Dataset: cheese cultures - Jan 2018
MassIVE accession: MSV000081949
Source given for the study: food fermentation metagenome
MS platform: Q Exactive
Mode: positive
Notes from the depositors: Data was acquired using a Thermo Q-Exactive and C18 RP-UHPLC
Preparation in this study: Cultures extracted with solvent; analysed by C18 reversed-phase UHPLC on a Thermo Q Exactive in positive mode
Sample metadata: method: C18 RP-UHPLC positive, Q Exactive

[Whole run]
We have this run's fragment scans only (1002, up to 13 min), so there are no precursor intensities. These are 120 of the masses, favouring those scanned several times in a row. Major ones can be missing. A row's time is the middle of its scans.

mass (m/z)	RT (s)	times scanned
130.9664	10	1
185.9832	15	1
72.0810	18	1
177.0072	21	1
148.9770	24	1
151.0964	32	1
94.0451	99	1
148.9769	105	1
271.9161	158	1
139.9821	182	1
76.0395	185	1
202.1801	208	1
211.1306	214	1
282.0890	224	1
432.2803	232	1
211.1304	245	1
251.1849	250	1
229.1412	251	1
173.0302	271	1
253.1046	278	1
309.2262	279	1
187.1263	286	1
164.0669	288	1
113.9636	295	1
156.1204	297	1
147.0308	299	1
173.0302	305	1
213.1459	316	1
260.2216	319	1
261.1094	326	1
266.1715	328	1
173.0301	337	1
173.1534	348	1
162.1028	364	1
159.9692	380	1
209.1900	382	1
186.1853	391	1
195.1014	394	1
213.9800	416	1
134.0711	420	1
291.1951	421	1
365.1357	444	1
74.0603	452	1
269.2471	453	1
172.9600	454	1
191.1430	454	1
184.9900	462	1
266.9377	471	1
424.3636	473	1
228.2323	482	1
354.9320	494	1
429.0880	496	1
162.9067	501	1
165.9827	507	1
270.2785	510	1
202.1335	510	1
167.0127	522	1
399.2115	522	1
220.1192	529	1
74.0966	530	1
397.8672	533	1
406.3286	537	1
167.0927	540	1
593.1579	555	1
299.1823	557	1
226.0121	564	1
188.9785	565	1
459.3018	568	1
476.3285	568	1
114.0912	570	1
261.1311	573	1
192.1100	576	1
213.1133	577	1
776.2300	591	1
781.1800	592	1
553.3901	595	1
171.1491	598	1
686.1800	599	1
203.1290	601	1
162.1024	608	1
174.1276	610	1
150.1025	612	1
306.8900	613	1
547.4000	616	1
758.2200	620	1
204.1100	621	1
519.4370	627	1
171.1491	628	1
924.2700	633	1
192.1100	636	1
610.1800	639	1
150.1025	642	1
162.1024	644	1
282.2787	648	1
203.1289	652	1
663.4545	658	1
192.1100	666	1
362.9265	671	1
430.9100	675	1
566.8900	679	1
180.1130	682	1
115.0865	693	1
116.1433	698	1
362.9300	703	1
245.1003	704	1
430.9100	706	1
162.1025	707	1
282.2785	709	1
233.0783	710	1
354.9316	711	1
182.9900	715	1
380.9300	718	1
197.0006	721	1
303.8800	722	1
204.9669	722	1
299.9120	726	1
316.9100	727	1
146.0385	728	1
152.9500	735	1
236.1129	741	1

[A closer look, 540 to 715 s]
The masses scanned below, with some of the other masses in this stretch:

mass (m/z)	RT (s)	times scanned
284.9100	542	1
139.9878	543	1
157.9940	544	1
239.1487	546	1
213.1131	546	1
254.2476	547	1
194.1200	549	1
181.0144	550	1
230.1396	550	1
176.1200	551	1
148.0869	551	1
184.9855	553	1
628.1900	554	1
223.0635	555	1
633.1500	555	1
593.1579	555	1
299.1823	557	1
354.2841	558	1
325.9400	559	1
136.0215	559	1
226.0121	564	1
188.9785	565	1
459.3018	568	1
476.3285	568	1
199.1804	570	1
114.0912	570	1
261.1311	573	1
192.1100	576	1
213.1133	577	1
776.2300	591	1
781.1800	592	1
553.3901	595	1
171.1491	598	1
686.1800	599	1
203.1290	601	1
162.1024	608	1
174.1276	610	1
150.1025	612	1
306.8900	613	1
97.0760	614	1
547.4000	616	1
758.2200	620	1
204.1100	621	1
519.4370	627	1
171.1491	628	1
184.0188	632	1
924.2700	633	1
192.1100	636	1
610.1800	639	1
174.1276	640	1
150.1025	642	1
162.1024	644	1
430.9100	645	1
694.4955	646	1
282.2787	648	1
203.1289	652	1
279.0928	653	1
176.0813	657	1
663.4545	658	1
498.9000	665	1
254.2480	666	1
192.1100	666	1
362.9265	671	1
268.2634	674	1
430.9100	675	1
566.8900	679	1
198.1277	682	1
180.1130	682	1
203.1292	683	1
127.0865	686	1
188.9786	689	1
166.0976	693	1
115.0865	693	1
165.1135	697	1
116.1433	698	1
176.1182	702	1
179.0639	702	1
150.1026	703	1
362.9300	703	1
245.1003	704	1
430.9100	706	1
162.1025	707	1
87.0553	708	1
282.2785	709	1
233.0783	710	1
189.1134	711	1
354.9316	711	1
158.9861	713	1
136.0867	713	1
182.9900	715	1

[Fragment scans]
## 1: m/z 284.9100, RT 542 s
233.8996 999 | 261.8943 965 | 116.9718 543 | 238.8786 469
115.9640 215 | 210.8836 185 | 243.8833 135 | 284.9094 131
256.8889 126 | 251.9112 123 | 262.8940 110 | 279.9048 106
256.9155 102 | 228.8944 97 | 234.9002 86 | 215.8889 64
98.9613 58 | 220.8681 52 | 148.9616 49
Likely inorganic or metal-containing ion.

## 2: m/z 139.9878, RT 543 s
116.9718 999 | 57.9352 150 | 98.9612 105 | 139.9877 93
Likely inorganic or metal-containing ion.

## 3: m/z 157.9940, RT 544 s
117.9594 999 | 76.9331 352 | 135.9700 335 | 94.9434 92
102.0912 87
Likely inorganic or metal-containing ion.

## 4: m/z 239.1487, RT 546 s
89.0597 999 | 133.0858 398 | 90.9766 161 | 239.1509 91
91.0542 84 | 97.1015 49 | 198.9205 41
Tentatively pentaethylene glycol, OCCOCCOCCOCCOCCO (C10H22O6, [M+H]+). Likely class: Organooxygen compounds.
Candidates for C10H22O6 [M+H]+, with the chance of each: pentaethylene glycol, OCCOCCOCCOCCOCCO, p=66%; not listed, p=34%
Peak formulas, by exact mass: m/z 89.0597 C4H9O2+ (loss of C6H14O4); m/z 91.0542 C7H7+; m/z 97.1015 C7H13+; m/z 133.0858 C6H13O3+ (loss of C4H10O3); m/z 239.1509 C10H23O6+ (precursor)

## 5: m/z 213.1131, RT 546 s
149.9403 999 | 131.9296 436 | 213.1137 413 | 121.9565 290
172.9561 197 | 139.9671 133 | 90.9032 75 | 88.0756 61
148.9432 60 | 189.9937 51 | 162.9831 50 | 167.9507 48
Likely inorganic or metal-containing ion. A better scan would help confirm this.

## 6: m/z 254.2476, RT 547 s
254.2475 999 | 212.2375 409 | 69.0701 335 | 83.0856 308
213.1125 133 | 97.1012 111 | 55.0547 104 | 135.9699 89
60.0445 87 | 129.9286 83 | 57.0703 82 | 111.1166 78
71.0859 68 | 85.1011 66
Likely formula C16H31NO ([M+H]+, ion C16H32NO+).
Peak formulas, by exact mass: m/z 55.0547 C4H7+ (loss of C12H25NO); m/z 57.0703 C4H9+ (loss of C12H23NO); m/z 60.0445 C2H6NO+ (loss of C14H26); m/z 69.0701 C5H9+ (loss of C11H23NO); m/z 71.0859 C5H11+ (loss of C11H21NO); m/z 83.0856 C6H11+ (loss of C10H21NO); m/z 85.1011 C6H13+ (loss of C10H19NO); m/z 97.1012 C7H13+ (loss of C9H19NO); m/z 111.1166 C8H15+ (loss of C8H17NO); m/z 212.2375 C14H30N+ (loss of C2H2O); m/z 254.2475 C16H32NO+ (precursor)

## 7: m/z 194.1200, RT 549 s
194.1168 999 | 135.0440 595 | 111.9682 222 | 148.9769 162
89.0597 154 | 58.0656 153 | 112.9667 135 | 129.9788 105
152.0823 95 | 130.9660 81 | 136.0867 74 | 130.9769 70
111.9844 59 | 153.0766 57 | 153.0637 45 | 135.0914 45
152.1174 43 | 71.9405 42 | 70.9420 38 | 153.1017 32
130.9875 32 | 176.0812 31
Likely formula C11H15NO2 ([M+H]+, ion C11H16NO2+).
Peak formulas, by exact mass: m/z 58.0656 C3H8N+ (loss of C8H8O2); m/z 135.0440 C8H7O2+ (loss of C3H9N); m/z 194.1168 C11H16NO2+ (precursor)

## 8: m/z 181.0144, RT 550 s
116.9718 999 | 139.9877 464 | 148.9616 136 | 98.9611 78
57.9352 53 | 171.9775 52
Likely inorganic or metal-containing ion.

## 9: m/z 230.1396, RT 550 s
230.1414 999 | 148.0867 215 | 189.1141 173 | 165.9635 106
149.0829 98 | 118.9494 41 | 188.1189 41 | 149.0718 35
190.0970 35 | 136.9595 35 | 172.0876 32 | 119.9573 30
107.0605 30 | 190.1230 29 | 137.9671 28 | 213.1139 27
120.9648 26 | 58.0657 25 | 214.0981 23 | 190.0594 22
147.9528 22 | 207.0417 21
Composition C12H16N5+; not identified further. A better scan would help confirm this.
Peak formulas, by exact mass: m/z 58.0657 C3H8N+ (loss of C9H8N4); m/z 107.0605 C6H7N2+ (loss of C6H9N3); m/z 148.0867 C8H10N3+ (loss of C4H6N2); m/z 149.0829 C7H9N4+ (loss of C5H7N); m/z 172.0876 C10H10N3+ (loss of C2H6N2); m/z 188.1189 C11H14N3+ (loss of CH2N2); m/z 189.1141 C10H13N4+ (loss of C2H3N); m/z 213.1139 C12H13N4+ (loss of NH3); m/z 230.1414 C12H16N5+ (precursor)

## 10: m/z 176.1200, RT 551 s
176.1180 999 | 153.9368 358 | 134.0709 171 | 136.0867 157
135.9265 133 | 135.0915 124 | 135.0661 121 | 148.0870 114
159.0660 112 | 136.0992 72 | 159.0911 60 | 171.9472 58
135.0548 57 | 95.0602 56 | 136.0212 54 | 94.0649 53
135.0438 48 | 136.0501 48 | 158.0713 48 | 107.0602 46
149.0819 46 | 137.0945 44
Tentative composition C10H14N3+. A better scan would help confirm this.

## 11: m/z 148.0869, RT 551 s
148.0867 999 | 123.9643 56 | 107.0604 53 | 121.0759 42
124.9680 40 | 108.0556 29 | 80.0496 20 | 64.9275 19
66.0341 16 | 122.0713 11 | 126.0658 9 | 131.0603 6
Composition C8H10N3+; not identified further.
Peak formulas, by exact mass: m/z 66.0341 C4H4N+ (loss of C4H6N2); m/z 80.0496 C5H6N+ (loss of C3H4N2); m/z 107.0604 C6H7N2+ (loss of C2H3N); m/z 108.0556 C5H6N3+ (loss of C3H4); m/z 121.0759 C7H9N2+ (loss of HCN); m/z 122.0713 C6H8N3+ (loss of C2H2); m/z 131.0603 C8H7N2+ (loss of NH3); m/z 148.0867 C8H10N3+ (precursor)

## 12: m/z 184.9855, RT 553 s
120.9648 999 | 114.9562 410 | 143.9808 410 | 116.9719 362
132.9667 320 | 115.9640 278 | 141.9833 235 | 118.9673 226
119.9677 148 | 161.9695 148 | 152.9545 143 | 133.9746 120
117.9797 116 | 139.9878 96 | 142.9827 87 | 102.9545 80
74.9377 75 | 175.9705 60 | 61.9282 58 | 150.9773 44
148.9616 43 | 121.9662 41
Likely inorganic or metal-containing ion.

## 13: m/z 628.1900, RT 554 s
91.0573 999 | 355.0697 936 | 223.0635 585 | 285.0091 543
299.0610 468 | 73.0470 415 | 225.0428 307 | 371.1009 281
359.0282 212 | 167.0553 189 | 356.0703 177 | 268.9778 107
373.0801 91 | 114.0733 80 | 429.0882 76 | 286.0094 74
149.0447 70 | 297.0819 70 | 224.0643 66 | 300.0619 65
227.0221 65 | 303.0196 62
Likely siloxane background ion.

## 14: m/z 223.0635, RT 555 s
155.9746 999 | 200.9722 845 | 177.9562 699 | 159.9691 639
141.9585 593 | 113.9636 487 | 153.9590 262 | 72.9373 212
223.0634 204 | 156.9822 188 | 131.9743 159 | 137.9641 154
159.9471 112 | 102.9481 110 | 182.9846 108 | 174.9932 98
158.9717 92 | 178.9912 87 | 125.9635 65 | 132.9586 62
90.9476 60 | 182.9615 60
Likely inorganic or metal-containing ion.

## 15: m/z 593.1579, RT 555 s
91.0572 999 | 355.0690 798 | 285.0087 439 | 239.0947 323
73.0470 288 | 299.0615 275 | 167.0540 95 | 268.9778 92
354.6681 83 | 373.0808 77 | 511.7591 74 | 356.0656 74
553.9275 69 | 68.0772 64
Likely siloxane background ion.

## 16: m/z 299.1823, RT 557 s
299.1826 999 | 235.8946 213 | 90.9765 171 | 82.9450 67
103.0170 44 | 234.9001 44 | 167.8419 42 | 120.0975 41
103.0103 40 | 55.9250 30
Likely inorganic or metal-containing ion. A better scan would help confirm this.

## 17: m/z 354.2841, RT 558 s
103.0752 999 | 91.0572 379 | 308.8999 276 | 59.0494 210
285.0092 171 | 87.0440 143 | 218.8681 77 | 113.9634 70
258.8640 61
Likely formula C17H36O6 ([M+NH4]+, ion C17H40NO6+). Likely class: Organooxygen compounds.
Candidates for C17H36O6 [M+NH4]+, with the chance of each: CCCCOCCOCCOCOCCOCCOCCCC, p=21%; CCCCCCOCCOCCOCCOCCOCCOC, p=7%; not listed, p=72%
Peak formulas, by exact mass: m/z 59.0494 C3H7O+; m/z 87.0440 C4H7O2+; m/z 103.0752 C5H11O2+

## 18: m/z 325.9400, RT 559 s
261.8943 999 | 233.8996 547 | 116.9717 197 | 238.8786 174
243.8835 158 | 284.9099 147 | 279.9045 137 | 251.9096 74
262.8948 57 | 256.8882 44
Likely inorganic or metal-containing ion.

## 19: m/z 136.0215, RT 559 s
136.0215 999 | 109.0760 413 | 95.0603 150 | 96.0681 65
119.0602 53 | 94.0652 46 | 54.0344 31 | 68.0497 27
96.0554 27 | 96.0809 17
Tentative composition C7H6NS+. This spectrum alone may not be enough to confirm it.

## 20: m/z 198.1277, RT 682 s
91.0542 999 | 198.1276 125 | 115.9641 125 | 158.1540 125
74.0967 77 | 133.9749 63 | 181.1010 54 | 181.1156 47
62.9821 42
Composition C14H16N+; not identified further. Likely class: Benzene and substituted derivatives.
Peak formulas, by exact mass: m/z 91.0542 C7H7+ (loss of C7H9N); m/z 181.1010 C14H13+ (loss of NH3); m/z 198.1276 C14H16N+ (precursor)

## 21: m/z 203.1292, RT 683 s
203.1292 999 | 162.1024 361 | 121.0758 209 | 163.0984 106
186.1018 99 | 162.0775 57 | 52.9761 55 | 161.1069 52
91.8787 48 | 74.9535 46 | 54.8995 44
Composition C11H15N4+; not identified further.
Peak formulas, by exact mass: m/z 121.0758 C7H9N2+ (loss of C4H6N2); m/z 161.1069 C10H13N2+ (loss of CH2N2); m/z 162.1024 C9H12N3+ (loss of C2H3N); m/z 163.0984 C8H11N4+ (loss of C3H4); m/z 186.1018 C11H12N3+ (loss of NH3); m/z 203.1292 C11H15N4+ (precursor)

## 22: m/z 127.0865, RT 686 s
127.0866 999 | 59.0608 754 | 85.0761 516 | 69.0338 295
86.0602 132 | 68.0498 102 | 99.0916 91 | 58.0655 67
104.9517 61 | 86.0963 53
Likely formula C6H10N2O ([M+H]+, ion C6H11N2O+).
Candidates for C6H10N2O [M+H]+, with the chance of each: 2,4-dimethyl-4,5-dihydro-1H-pyrimidin-6-one, CC1=NC(C)CC(=O)N1, p=45%; 2-methyl-1,4,5,6-tetrahydro-1,3-diazepin-7-one, CC1=NCCCC(=O)N1, p=6%; not listed, p=49%
Peak formulas, by exact mass: m/z 58.0655 C3H8N+ (loss of C3H3NO); m/z 59.0608 C2H7N2+ (loss of C4H4O); m/z 68.0498 C4H6N+ (loss of C2H5NO); m/z 69.0338 C4H5O+ (loss of C2H6N2); m/z 85.0761 C4H9N2+ (loss of C2H2O); m/z 86.0602 C4H8NO+ (loss of C2H3N); m/z 99.0916 C5H11N2+ (loss of CO); m/z 127.0866 C6H11N2O+ (precursor)

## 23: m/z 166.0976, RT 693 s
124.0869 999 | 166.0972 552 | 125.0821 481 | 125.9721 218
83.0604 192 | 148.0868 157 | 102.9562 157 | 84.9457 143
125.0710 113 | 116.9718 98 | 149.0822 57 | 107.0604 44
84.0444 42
Likely formula C8H11N3O ([M+H]+, ion C8H12N3O+).
Candidates for C8H11N3O [M+H]+, with the chance of each: N-(4,6-dimethylpyrimidin-2-yl)acetamide, CC(=O)Nc1nc(C)cc(C)n1, p=8%; N-(2,6-dimethylpyrimidin-4-yl)acetamide, CC(=O)Nc1cc(C)nc(C)n1 (in silico), p=4%; 1-(4,6-dimethyl-1,3,5-triazin-2-yl)propan-2-one, CC(=O)Cc1nc(C)nc(C)n1, p=4%; not listed, p=84%
Peak formulas, by exact mass: m/z 83.0604 C4H7N2+ (loss of C4H5NO); m/z 84.0444 C4H6NO+ (loss of C4H6N2); m/z 107.0604 C6H7N2+ (loss of C2H5NO); m/z 124.0869 C6H10N3+ (loss of C2H2O); m/z 125.0710 C6H9N2O+ (loss of C2H3N); m/z 148.0868 C8H10N3+ (loss of H2O); m/z 166.0972 C8H12N3O+ (precursor)

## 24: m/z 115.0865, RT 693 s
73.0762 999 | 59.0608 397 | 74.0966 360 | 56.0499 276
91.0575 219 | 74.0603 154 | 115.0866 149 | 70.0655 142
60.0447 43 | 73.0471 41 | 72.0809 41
Likely formula C5H10N2O ([M+H]+, ion C5H11N2O+).
Candidates for C5H10N2O [M+H]+, with the chance of each: N-ethanimidoyl-N-methylacetamide, CC(=N)N(C)C(C)=O, p=7%; N-(1-aminopropylidene)acetamide, CCC(N)=NC(C)=O, p=5%; not listed, p=88%
Peak formulas, by exact mass: m/z 56.0499 C3H6N+ (loss of C2H5NO); m/z 59.0608 C2H7N2+ (loss of C3H4O); m/z 60.0447 C2H6NO+ (loss of C3H5N); m/z 70.0655 C4H8N+ (loss of CH3NO); m/z 72.0809 C4H10N+ (loss of HNCO); m/z 73.0762 C3H9N2+ (loss of C2H2O); m/z 74.0603 C3H8NO+ (loss of C2H3N); m/z 115.0866 C5H11N2O+ (precursor)

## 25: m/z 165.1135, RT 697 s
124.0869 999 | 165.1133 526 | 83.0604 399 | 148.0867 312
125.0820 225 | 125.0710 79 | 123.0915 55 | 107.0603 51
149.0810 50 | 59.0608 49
Composition C8H13N4+; not identified further.
Peak formulas, by exact mass: m/z 59.0608 C2H7N2+ (loss of C6H6N2); m/z 83.0604 C4H7N2+ (loss of C4H6N2); m/z 107.0603 C6H7N2+ (loss of C2H6N2); m/z 123.0915 C7H11N2+ (loss of CH2N2); m/z 124.0869 C6H10N3+ (loss of C2H3N); m/z 125.0820 C5H9N4+ (loss of C3H4); m/z 148.0867 C8H10N3+ (loss of NH3); m/z 149.0810 C7H9N4+ (loss of CH4); m/z 165.1133 C8H13N4+ (precursor)

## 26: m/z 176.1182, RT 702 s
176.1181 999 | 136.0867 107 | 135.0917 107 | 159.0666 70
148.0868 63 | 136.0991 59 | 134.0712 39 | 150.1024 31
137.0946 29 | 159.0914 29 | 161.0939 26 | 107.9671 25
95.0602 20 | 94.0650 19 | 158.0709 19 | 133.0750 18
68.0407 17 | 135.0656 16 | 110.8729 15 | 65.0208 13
Composition C10H14N3+; not identified further.
Peak formulas, by exact mass: m/z 94.0650 C6H8N+ (loss of C4H6N2); m/z 95.0602 C5H7N2+ (loss of C5H7N); m/z 133.0750 C8H9N2+ (loss of C2H5N); m/z 134.0712 C7H8N3+ (loss of C3H6); m/z 135.0917 C8H11N2+ (loss of C2H3N); m/z 136.0867 C7H10N3+ (loss of C3H4); m/z 148.0868 C8H10N3+ (loss of C2H4); m/z 150.1024 C8H12N3+ (loss of C2H2); m/z 159.0914 C10H11N2+ (loss of NH3); m/z 176.1181 C10H14N3+ (precursor)

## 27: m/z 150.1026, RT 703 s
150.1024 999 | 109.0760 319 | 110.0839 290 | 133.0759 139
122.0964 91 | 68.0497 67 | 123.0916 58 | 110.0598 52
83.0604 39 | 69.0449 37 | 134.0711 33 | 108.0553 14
Composition C8H12N3+; not identified further.
Peak formulas, by exact mass: m/z 68.0497 C4H6N+ (loss of C4H6N2); m/z 69.0449 C3H5N2+ (loss of C5H7N); m/z 83.0604 C4H7N2+ (loss of C4H5N); m/z 108.0553 C5H6N3+ (loss of C3H6); m/z 109.0760 C6H9N2+ (loss of C2H3N); m/z 123.0916 C7H11N2+ (loss of HCN); m/z 133.0759 C8H9N2+ (loss of NH3); m/z 134.0711 C7H8N3+ (loss of CH4); m/z 150.1024 C8H12N3+ (precursor)

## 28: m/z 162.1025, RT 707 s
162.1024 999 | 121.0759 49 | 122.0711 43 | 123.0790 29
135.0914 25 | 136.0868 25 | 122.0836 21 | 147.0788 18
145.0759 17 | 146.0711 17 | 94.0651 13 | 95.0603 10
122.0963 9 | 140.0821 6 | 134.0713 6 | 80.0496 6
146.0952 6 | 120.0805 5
Composition C9H12N3+; not identified further.
Peak formulas, by exact mass: m/z 80.0496 C5H6N+ (loss of C4H6N2); m/z 94.0651 C6H8N+ (loss of C3H4N2); m/z 95.0603 C5H7N2+ (loss of C4H5N); m/z 120.0805 C8H10N+ (loss of CH2N2); m/z 121.0759 C7H9N2+ (loss of C2H3N); m/z 122.0711 C6H8N3+ (loss of C3H4); m/z 122.0963 C8H12N+ (loss of CN2); m/z 134.0713 C7H8N3+ (loss of C2H4); m/z 135.0914 C8H11N2+ (loss of HCN); m/z 136.0868 C7H10N3+ (loss of C2H2); m/z 145.0759 C9H9N2+ (loss of NH3); m/z 146.0711 C8H8N3+ (loss of CH4); m/z 162.1024 C9H12N3+ (precursor)

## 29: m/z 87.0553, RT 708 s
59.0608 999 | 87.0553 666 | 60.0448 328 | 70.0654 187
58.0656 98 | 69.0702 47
Likely formula C3H6N2O ([M+H]+, ion C3H7N2O+). Likely class: Carboxylic acids and derivatives.
Candidates for C3H6N2O [M+H]+, with the chance of each: N-methanimidoyl-N-methylformamide, CN(C=N)C=O, p=19%; 3-aminoazetidin-2-one, NC1CNC1=O, p=7%; N-(methyliminomethyl)formamide, CN=CNC=O, p=5%; not listed, p=69%
Peak formulas, by exact mass: m/z 59.0608 C2H7N2+ (loss of CO); m/z 60.0448 C2H6NO+ (loss of HCN); m/z 87.0553 C3H7N2O+ (precursor)

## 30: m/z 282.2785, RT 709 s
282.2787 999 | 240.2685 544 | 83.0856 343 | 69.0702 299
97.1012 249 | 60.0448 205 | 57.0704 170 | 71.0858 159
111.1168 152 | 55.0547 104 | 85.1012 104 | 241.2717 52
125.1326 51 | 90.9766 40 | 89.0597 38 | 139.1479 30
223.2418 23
Composition C18H36NO+; not identified further.
Candidates, with the chance of each: N-[(E)-hexadec-2-enyl]acetamide, CCCCCCCCCCCCCC=CCNC(C)=O as [M+H]+, p=44%; N-[(2S,3R)-3-hydroxyhexadecan-2-yl]acetamide, CCCCCCCCCCCCCC(O)C(C)NC(C)=O as [M+H-H2O]+, p=8%; not listed, p=48%
Peak formulas, by exact mass: m/z 55.0547 C4H7+; m/z 57.0704 C4H9+; m/z 60.0448 C2H6NO+; m/z 69.0702 C5H9+; m/z 71.0858 C5H11+; m/z 83.0856 C6H11+ (loss of C12H25NO); m/z 85.1012 C6H13+ (loss of C12H23NO); m/z 97.1012 C7H13+ (loss of C11H23NO); m/z 111.1168 C8H15+ (loss of C10H21NO); m/z 125.1326 C9H17+ (loss of C9H19NO); m/z 139.1479 C10H19+ (loss of C8H17NO); m/z 223.2418 C16H31+ (loss of C2H5NO); m/z 240.2685 C16H34N+ (loss of C2H2O); m/z 282.2787 C18H36NO+ (precursor)

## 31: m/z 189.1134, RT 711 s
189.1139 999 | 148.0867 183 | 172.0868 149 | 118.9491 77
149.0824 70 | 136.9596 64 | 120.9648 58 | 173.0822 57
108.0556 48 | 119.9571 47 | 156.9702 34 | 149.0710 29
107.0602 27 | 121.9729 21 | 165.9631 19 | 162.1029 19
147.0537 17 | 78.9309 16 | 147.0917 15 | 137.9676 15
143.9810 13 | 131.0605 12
Composition C10H13N4+; not identified further. May be an in-source fragment.
Peak formulas, by exact mass: m/z 107.0602 C6H7N2+ (loss of C4H6N2); m/z 108.0556 C5H6N3+ (loss of C5H7N); m/z 131.0605 C8H7N2+ (loss of C2H6N2); m/z 147.0917 C9H11N2+ (loss of CH2N2); m/z 148.0867 C8H10N3+ (loss of C2H3N); m/z 149.0824 C7H9N4+ (loss of C3H4); m/z 162.1029 C9H12N3+ (loss of HCN); m/z 172.0868 C10H10N3+ (loss of NH3); m/z 173.0822 C9H9N4+ (loss of CH4); m/z 189.1139 C10H13N4+ (precursor)

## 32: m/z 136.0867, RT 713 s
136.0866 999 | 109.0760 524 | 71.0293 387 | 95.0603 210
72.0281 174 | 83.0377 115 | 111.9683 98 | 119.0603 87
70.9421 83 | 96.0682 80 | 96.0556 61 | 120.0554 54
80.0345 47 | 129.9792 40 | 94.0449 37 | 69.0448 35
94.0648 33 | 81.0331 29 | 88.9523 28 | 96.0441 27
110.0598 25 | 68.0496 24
Composition C7H10N3+; not identified further.
Peak formulas, by exact mass: m/z 68.0496 C4H6N+ (loss of C3H4N2); m/z 69.0448 C3H5N2+ (loss of C4H5N); m/z 94.0648 C6H8N+ (loss of CH2N2); m/z 95.0603 C5H7N2+ (loss of C2H3N); m/z 96.0556 C4H6N3+ (loss of C3H4); m/z 109.0760 C6H9N2+ (loss of HCN); m/z 119.0603 C7H7N2+ (loss of NH3); m/z 120.0554 C6H6N3+ (loss of CH4); m/z 136.0866 C7H10N3+ (precursor)

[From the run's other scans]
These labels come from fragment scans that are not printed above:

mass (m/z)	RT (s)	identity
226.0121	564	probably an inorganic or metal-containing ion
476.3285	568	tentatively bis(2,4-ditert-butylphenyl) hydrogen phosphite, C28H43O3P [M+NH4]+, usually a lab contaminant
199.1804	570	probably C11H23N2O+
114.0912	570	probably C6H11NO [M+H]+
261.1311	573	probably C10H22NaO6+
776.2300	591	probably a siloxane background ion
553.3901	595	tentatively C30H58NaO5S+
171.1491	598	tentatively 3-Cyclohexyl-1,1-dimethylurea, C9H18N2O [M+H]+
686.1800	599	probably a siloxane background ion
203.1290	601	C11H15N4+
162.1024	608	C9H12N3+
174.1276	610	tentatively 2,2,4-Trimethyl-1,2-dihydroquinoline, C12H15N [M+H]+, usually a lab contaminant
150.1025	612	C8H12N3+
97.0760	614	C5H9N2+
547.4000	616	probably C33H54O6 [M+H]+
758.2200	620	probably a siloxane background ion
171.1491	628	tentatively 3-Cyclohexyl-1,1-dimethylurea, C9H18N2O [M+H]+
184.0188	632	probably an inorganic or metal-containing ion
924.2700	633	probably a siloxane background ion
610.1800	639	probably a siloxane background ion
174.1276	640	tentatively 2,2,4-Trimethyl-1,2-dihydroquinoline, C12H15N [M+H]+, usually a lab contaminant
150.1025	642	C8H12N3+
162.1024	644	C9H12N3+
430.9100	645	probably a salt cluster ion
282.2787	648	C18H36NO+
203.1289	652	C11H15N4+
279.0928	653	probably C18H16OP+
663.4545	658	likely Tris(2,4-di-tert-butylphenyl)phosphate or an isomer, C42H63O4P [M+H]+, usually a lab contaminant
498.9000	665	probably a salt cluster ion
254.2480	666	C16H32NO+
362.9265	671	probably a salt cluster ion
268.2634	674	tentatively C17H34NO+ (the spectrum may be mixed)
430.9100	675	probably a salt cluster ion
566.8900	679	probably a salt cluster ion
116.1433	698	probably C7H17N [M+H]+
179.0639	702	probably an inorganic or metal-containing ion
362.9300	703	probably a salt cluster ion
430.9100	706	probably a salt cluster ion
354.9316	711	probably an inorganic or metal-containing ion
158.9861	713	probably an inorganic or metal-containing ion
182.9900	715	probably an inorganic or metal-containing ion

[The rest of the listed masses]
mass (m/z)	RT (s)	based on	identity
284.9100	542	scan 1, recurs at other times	probably an inorganic or metal-containing ion (perhaps background, or a peak's tail)
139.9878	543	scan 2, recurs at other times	probably an inorganic or metal-containing ion (perhaps background, or a peak's tail)
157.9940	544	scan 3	probably an inorganic or metal-containing ion
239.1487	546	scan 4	tentatively pentaethylene glycol, C10H22O6 [M+H]+, usually a lab contaminant
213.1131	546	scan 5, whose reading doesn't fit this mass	unknown
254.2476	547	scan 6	probably C16H31NO [M+H]+
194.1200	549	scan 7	probably C11H15NO2 [M+H]+
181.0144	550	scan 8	probably an inorganic or metal-containing ion
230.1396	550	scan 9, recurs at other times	probably C12H16N5+ (perhaps background, or a peak's tail)
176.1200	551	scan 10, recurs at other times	tentatively C10H14N3+ (perhaps background, or a peak's tail)
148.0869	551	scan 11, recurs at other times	C8H10N3+ (perhaps background, or a peak's tail)
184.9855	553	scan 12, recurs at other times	probably an inorganic or metal-containing ion (perhaps background, or a peak's tail)
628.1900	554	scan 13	probably a siloxane background ion
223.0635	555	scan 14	probably an inorganic or metal-containing ion
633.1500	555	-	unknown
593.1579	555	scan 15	probably a siloxane background ion
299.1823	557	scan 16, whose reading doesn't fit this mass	unknown
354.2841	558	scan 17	probably C17H36O6 [M+NH4]+
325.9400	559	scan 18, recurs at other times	probably an inorganic or metal-containing ion (perhaps background, or a peak's tail)
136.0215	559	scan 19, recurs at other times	tentatively C7H6NS+ (perhaps background, or a peak's tail)
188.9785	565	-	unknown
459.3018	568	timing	probably [M+H]+ of the molecule that gives 476.3285 (C28H43O3P), usually a lab contaminant
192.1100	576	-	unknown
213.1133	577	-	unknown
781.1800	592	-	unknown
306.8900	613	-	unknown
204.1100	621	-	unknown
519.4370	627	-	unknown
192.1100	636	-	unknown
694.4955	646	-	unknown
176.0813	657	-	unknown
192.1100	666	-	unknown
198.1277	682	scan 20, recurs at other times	C14H16N+ (perhaps background, or a peak's tail)
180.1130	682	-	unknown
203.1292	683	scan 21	C11H15N4+
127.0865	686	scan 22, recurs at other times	probably C6H10N2O [M+H]+ (perhaps background, or a peak's tail)
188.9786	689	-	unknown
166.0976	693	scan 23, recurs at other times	probably C8H11N3O [M+H]+ (perhaps background, or a peak's tail)
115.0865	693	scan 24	probably C5H10N2O [M+H]+
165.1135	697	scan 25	C8H13N4+
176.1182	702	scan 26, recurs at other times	C10H14N3+ (perhaps background, or a peak's tail)
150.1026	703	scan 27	C8H12N3+
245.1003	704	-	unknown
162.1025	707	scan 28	C9H12N3+
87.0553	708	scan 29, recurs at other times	probably C3H6N2O [M+H]+ (perhaps background, or a peak's tail)
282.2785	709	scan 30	C18H36NO+
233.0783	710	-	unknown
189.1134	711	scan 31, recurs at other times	C10H13N4+ (perhaps background, or a peak's tail)
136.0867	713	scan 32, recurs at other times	C7H10N3+ (perhaps background, or a peak's tail)

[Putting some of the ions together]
- At 568 s, 2 masses probably come from one molecule, tentatively bis(2,4-ditert-butylphenyl) hydrogen phosphite (C28H43O3P), usually a lab contaminant: 476.3285 [M+NH4]+ and 459.3018 [M+H]+.